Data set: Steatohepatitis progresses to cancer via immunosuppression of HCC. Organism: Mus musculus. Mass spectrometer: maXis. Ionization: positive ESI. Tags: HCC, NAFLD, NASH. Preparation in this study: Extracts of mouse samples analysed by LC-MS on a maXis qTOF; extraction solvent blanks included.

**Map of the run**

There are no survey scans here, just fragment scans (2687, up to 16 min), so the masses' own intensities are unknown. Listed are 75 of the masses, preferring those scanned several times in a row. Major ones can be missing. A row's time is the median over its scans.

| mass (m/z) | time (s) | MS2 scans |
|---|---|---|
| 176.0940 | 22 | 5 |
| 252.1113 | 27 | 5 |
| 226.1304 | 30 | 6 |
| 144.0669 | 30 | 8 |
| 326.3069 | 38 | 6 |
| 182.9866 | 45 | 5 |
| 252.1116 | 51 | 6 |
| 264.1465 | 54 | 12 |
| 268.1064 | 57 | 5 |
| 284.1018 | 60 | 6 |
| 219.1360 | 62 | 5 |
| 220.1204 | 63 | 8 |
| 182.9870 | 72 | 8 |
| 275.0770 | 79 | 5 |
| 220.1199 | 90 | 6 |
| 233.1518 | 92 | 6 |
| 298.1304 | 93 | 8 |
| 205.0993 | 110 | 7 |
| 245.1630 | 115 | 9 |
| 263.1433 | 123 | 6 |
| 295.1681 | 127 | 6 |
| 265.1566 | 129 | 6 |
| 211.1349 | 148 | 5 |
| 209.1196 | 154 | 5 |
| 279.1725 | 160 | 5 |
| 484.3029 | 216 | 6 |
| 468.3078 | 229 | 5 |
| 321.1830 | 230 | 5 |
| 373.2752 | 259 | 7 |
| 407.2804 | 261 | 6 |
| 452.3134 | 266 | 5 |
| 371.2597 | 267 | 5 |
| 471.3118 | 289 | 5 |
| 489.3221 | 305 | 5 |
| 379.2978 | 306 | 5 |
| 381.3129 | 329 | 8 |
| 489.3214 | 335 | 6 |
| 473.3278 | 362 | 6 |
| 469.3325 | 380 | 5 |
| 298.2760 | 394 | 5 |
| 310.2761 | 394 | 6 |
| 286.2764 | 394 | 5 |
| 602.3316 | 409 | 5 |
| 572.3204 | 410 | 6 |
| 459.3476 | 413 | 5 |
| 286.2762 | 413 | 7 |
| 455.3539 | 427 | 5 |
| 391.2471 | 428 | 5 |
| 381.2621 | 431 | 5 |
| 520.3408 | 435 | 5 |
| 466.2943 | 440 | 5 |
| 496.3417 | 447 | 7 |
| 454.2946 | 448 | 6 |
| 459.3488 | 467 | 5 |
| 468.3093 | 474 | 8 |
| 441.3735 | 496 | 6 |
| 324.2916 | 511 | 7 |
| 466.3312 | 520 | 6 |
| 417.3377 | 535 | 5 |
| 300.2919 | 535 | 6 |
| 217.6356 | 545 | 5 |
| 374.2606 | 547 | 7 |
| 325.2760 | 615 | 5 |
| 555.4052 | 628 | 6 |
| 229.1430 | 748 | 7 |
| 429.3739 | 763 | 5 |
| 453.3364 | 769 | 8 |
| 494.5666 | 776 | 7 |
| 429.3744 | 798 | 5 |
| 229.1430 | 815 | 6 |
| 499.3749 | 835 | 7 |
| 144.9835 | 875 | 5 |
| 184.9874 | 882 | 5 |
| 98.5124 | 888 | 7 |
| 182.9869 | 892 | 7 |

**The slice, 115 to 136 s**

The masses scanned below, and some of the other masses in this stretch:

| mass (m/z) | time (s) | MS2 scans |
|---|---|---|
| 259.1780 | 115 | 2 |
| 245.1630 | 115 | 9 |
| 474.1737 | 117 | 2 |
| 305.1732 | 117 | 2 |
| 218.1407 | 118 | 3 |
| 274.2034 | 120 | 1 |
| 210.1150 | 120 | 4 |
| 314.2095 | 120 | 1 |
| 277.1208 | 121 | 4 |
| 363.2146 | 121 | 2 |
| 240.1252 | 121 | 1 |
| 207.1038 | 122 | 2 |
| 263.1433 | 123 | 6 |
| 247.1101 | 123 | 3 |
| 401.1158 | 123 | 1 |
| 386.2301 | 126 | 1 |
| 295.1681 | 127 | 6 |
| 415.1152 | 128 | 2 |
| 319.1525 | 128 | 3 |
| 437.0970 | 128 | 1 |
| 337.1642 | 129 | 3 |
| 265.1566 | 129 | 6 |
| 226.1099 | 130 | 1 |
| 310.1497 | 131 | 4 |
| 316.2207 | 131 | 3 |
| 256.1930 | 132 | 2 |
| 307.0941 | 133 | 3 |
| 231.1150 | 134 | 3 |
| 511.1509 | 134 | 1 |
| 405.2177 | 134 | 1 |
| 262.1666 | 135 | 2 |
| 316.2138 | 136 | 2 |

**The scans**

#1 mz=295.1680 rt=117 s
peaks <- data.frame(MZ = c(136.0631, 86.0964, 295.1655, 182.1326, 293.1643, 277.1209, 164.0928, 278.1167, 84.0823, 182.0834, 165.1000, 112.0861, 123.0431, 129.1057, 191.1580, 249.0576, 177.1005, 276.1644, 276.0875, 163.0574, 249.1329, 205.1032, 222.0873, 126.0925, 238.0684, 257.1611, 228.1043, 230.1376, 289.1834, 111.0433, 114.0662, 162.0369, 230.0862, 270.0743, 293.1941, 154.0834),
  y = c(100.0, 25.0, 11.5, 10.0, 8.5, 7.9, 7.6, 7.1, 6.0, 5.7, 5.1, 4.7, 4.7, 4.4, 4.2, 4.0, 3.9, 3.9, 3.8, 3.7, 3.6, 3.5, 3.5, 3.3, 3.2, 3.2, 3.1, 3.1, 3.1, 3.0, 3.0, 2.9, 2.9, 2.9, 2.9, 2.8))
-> [M+H]+ of C15H22N2O4; probably H-Leu-Tyr-OH, CC(C)CC(N)C(=O)NC(Cc1ccc(O)cc1)C(=O)O or a near isomer. (p = 0.75). Class: Carboxylic acids and derivatives. This scan alone may not settle the call.
Possible structures for C15H22N2O4 [M+H]+ (probability):
- 30% H-Leu-Tyr-OH, CC(C)CC(N)C(=O)NC(Cc1ccc(O)cc1)C(=O)O
- 10% Ile-Tyr, CCC(C)C(N)C(=O)NC(Cc1ccc(O)cc1)C(=O)O
- 60% not listed
Peak formulas, by exact mass:
- 84.0823 = C5H10N+
- 86.0964 = C5H12N+
- 123.0431 = C7H7O2+
- 164.0928 = C6H14NO4+
- 182.0834 = C9H12NO3+
- 295.1655 = precursor

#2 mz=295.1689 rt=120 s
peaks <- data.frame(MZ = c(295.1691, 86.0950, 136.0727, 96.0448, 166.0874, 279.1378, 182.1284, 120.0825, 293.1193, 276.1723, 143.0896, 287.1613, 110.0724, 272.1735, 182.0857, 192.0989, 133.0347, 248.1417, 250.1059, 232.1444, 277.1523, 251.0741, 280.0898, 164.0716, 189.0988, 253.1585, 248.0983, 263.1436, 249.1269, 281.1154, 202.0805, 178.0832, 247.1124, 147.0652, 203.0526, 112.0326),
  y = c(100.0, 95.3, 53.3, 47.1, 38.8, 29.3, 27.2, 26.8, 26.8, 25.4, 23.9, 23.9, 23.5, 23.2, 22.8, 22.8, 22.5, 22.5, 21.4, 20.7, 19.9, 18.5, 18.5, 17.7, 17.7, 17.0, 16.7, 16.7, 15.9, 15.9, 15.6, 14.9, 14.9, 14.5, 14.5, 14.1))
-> Precursor loses CH4O to 263.1436, C2H2O to 253.1585, C2H6O to 249.1269.

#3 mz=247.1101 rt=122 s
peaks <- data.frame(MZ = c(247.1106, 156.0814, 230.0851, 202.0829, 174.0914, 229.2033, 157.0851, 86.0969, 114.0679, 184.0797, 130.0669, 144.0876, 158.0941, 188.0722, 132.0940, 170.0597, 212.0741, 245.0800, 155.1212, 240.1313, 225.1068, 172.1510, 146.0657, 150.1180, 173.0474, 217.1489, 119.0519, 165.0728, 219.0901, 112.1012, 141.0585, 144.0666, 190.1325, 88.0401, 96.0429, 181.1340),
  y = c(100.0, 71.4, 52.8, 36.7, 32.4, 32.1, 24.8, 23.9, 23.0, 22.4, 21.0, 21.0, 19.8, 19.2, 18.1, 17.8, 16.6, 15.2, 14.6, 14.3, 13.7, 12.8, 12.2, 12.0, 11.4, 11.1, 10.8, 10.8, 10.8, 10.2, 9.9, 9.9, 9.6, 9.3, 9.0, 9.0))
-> The ion is C13H15N2O3+. This scan alone may not settle the call.

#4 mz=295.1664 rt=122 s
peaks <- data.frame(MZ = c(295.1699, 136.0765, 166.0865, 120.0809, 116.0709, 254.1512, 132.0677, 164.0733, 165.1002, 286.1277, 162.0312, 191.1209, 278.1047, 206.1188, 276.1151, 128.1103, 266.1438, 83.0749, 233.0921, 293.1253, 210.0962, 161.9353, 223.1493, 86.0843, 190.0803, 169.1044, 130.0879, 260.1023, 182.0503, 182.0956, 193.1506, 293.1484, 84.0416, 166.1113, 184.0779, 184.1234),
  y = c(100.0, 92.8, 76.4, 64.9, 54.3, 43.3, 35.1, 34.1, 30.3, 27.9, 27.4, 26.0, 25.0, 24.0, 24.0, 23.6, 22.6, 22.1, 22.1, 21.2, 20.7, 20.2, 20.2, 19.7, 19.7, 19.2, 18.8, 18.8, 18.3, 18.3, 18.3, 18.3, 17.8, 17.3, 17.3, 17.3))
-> Fragments with one fitting formula: 130.0879 C6H12NO2+, 116.0709 C5H10NO2+. Ranked ion formulas (unconfirmed): C15H23N2O4+, score 0.15.

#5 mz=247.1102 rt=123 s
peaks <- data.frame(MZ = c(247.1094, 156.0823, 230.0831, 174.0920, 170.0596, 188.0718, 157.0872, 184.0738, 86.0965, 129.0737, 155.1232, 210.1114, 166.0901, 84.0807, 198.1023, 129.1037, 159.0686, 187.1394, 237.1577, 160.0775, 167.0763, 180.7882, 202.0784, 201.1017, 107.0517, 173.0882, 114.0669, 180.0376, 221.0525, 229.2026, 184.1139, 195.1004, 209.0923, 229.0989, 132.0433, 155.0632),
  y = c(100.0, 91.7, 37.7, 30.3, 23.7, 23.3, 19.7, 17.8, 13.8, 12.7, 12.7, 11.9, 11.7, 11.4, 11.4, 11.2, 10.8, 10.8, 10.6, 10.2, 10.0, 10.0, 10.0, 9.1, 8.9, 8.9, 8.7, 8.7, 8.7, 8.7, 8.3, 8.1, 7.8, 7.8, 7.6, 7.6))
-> Ion formula probably C13H15N2O3+. This scan alone may not settle the call. (p = 0.89).
Peak formulas, by exact mass:
- 84.0807 = C5H10N+
- 156.0823 = C11H10N+
- 160.0775 = C10H10NO+
- 170.0596 = C11H8NO+
- 174.0920 = C11H12NO+
- 188.0718 = C11H10NO2+
- 201.1017 = C12H13N2O+
- 209.0923 = C10H13N2O3+
- 229.0989 = C13H13N2O2+
- 230.0831 = C13H12NO3+
- 247.1094 = precursor

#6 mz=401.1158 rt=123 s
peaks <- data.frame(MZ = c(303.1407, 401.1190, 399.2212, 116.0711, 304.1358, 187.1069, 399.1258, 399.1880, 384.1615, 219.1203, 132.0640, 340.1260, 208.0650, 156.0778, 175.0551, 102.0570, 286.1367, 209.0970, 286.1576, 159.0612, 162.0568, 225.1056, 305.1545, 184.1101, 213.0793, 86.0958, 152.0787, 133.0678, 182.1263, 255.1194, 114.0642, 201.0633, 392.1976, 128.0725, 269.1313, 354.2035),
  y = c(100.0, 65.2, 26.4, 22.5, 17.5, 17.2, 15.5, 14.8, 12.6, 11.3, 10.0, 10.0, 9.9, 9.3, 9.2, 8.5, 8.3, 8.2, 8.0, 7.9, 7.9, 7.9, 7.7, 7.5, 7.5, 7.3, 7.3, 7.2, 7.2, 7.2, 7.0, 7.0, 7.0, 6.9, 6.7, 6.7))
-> Tentatively S-acetylphosphopantotheine, CC(=O)SCCNC(=O)CCNC(=O)C(O)C(C)(C)COP(=O)(O)O (C13H25N2O8PS, [M+H]+). (p = 0.62). Class: Carboxylic acids and derivatives. This scan alone may not settle the call.
Possible structures for C13H25N2O8PS [M+H]+ (probability):
- 62% S-acetylphosphopantotheine, CC(=O)SCCNC(=O)CCNC(=O)C(O)C(C)(C)COP(=O)(O)O
- 38% not listed
Peak formulas, by exact mass:
- 86.0958 = C5H12N+
- 116.0711 = C5H10NO2+
- 128.0725 = C6H10NO2+
- 133.0678 = C6H13OS+
- 156.0778 = C4H15NO3P+
- 162.0568 = C9H8NO2+
- 175.0551 = C6H11N2O2S+
- 184.1101 = C6H19NO3P+
- 187.1069 = C8H15N2O3+
- 208.0650 = C7H14NO4S+
- 209.0970 = C7H17N2O3S+
- 303.1407 = C13H23N2O4S+
- 305.1545 = C13H25N2O4S+
- 401.1190 = precursor

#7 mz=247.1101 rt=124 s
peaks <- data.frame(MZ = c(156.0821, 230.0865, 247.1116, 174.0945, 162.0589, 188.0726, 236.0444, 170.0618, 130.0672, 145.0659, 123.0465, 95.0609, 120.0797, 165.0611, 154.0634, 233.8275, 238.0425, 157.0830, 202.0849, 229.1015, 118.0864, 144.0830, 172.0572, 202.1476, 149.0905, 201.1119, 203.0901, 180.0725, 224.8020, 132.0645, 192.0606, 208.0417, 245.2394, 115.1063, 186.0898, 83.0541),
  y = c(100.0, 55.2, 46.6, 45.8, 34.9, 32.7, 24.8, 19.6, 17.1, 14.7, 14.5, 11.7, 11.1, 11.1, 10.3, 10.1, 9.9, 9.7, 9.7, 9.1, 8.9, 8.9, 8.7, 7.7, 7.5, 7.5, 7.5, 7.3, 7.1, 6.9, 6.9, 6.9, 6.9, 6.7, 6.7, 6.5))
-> The ion is C13H15N2O3+. This scan alone may not settle the call.

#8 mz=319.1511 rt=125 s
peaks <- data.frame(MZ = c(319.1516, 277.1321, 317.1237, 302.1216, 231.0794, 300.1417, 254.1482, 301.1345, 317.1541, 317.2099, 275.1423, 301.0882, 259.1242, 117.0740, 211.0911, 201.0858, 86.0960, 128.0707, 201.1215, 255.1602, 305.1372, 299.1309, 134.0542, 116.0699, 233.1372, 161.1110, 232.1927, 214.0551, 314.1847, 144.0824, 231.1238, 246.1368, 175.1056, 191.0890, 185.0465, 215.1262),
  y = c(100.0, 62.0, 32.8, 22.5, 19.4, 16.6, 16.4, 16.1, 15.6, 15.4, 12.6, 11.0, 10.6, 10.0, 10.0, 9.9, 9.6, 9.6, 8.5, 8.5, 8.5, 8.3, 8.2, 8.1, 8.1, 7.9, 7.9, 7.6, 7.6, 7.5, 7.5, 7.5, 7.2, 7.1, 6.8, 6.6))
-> Ion formula probably C14H19N6O3+. This scan alone may not settle the call.

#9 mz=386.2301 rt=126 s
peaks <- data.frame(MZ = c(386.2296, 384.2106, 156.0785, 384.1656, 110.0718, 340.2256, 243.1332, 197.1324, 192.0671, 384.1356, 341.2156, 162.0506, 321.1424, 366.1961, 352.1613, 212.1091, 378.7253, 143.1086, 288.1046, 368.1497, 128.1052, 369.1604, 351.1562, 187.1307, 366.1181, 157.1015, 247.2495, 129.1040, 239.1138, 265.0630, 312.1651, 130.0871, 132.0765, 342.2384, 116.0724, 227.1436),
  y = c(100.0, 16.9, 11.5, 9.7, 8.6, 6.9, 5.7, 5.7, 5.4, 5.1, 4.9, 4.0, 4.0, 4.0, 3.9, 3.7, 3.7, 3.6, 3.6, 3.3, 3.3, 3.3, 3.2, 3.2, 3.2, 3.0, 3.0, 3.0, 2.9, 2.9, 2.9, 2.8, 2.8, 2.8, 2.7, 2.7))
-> Ion formula probably C18H32N3O6+. This scan alone may not settle the call.

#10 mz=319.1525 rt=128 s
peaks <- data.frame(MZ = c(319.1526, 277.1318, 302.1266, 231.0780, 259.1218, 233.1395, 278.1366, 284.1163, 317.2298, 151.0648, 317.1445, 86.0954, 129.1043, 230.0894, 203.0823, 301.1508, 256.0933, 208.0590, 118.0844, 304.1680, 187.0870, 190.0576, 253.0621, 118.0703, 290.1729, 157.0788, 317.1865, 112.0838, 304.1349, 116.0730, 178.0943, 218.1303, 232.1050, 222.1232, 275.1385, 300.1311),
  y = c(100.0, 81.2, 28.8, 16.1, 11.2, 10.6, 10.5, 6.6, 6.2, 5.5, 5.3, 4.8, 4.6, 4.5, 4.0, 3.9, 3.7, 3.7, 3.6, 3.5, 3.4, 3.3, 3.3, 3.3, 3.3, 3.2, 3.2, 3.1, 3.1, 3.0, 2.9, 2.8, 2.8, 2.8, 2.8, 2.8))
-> Ion formula probably C14H19N6O3+. (p = 0.77).
Peak formulas, by exact mass:
- 86.0954 = C5H12N+
- 187.0870 = C11H11N2O+
- 203.0823 = C11H11N2O2+
- 231.0780 = C12H11N2O3+
- 233.1395 = C12H17N4O+
- 259.1218 = C13H15N4O2+
- 277.1318 = C13H17N4O3+
- 284.1163 = C14H14N5O2+
- 302.1266 = C14H16N5O3+
- 319.1526 = precursor

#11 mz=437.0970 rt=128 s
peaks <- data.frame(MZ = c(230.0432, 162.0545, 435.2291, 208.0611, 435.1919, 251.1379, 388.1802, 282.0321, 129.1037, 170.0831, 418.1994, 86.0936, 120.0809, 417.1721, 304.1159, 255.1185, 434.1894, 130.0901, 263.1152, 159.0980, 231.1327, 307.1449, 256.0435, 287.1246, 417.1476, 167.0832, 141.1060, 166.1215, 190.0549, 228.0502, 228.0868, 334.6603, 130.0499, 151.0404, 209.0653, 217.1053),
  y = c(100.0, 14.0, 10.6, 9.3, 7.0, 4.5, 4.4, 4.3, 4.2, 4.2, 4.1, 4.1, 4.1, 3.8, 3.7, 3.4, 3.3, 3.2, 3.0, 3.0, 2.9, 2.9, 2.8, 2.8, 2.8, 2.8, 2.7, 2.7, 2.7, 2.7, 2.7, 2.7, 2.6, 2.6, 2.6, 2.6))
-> Ion formula probably C20H18N2NaO8+. This scan alone may not settle the call. (p = 0.85).
Peak formulas, by exact mass:
- 120.0809 = C8H10N+
- 170.0831 = C8H12NO3+
- 208.0611 = C10H10NO4+
- 230.0432 = C10H9NNaO4+

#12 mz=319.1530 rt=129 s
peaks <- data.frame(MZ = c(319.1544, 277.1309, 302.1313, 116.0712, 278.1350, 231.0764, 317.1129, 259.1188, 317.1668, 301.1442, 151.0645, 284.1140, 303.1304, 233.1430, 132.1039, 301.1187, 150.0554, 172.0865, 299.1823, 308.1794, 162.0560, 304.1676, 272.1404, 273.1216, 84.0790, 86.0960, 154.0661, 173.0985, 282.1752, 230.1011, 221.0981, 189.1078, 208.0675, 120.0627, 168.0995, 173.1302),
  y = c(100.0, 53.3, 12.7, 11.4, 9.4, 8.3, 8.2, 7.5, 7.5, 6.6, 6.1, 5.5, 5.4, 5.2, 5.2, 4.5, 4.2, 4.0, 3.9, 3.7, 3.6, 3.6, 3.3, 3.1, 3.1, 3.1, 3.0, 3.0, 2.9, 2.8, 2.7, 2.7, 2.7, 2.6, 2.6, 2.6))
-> Ion formula probably C14H19N6O3+. This scan alone may not settle the call. (p = 0.75).
Peak formulas, by exact mass:
- 86.0960 = C5H12N+
- 116.0712 = C5H10NO2+
- 132.1039 = C6H14NO2+
- 150.0554 = C8H8NO2+
- 154.0661 = C11H8N+
- 162.0560 = C9H8NO2+
- 172.0865 = C10H10N3+
- 231.0764 = C12H11N2O3+
- 259.1188 = C13H15N4O2+
- 277.1309 = C13H17N4O3+
- 284.1140 = C14H14N5O2+
- 301.1442 = C14H17N6O2+
- 319.1544 = precursor

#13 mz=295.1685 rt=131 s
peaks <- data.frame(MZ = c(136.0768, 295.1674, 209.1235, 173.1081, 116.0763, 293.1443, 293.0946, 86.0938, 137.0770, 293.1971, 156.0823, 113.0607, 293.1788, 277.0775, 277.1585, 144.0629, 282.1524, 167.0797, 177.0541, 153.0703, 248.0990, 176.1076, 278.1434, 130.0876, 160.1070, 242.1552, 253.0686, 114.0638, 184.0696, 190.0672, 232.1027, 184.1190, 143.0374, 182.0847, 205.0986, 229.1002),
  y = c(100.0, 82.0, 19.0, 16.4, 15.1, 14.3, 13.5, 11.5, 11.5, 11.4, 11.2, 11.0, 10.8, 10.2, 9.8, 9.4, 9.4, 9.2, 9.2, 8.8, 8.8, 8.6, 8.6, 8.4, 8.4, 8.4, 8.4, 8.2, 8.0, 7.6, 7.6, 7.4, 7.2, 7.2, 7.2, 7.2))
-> C15H23N2O4+; most likely C15H22N2O4 as [M+H]+. No structure assigned. (p = 0.90). Class: Carboxylic acids and derivatives. This scan alone may not settle the call.
Peak formulas, by exact mass:
- 113.0607 = C6H9O2+
- 130.0876 = C6H12NO2+
- 136.0768 = C8H10NO+
- 153.0703 = C12H9+
- 156.0823 = C11H10N+
- 173.1081 = C11H13N2+
- 176.1076 = C11H14NO+
- 177.0541 = C10H9O3+
- 205.0986 = C11H13N2O2+
- 295.1674 = precursor

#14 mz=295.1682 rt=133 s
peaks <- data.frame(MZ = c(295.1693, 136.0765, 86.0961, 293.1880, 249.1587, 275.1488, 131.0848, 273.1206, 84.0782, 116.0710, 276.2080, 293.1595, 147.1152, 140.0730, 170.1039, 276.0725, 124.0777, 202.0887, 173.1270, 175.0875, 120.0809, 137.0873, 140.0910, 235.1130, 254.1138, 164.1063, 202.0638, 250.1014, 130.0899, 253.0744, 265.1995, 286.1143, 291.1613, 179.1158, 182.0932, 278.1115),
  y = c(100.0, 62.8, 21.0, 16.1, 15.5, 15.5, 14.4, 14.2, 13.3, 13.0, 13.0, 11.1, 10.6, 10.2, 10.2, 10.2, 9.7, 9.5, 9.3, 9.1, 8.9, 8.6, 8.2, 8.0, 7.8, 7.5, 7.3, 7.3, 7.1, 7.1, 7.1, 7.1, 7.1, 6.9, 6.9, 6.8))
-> The ion is C15H23N2O4+. This scan alone may not settle the call.

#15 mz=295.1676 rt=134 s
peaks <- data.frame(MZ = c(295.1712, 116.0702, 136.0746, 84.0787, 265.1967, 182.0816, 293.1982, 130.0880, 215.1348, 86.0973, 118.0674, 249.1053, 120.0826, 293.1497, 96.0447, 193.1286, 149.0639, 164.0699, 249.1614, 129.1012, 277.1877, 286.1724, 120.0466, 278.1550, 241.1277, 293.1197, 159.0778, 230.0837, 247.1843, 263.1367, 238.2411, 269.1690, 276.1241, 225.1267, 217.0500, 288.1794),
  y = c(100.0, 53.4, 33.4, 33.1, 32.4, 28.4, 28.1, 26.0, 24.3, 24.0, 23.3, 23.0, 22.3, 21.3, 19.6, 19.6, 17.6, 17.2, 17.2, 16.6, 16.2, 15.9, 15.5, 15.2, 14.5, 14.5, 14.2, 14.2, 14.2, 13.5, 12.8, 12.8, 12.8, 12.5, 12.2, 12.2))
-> Precursor loses CH2O2 to 249.1614. Fragments with one fitting formula: 130.0880 C6H12NO2+, 116.0702 C5H10NO2+, 86.0973 C5H12N+.

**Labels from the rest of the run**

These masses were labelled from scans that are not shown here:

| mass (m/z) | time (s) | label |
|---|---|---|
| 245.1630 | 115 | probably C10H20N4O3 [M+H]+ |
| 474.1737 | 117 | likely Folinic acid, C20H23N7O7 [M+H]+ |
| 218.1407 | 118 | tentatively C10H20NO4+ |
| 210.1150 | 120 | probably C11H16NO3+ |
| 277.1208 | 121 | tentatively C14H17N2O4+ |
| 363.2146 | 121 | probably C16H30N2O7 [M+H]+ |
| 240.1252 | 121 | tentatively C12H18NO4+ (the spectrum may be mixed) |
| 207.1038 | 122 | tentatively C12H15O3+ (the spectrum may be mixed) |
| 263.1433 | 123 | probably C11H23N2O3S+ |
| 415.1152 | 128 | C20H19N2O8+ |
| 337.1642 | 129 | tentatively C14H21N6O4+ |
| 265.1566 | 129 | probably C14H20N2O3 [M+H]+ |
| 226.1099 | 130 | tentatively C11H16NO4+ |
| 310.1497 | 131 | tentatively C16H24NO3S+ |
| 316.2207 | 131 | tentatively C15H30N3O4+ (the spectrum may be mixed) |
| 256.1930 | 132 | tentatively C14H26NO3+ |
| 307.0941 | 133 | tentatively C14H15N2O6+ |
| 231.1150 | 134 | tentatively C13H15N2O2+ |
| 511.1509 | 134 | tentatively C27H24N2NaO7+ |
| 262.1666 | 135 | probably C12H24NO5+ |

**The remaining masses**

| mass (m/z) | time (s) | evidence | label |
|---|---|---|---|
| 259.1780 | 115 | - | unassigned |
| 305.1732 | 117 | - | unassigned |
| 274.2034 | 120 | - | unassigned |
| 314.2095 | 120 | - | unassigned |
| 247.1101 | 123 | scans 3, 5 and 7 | probably C13H15N2O3+ |
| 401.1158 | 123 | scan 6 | tentatively S-acetylphosphopantotheine, C13H25N2O8PS [M+H]+ |
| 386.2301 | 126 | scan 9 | tentatively C18H32N3O6+ |
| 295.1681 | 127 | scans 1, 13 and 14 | likely H-Leu-Tyr-OH or an isomer, C15H22N2O4 [M+H]+ |
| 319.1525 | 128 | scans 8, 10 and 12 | tentatively C14H19N6O3+ |
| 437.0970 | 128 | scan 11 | tentatively C20H18N2NaO8+ |
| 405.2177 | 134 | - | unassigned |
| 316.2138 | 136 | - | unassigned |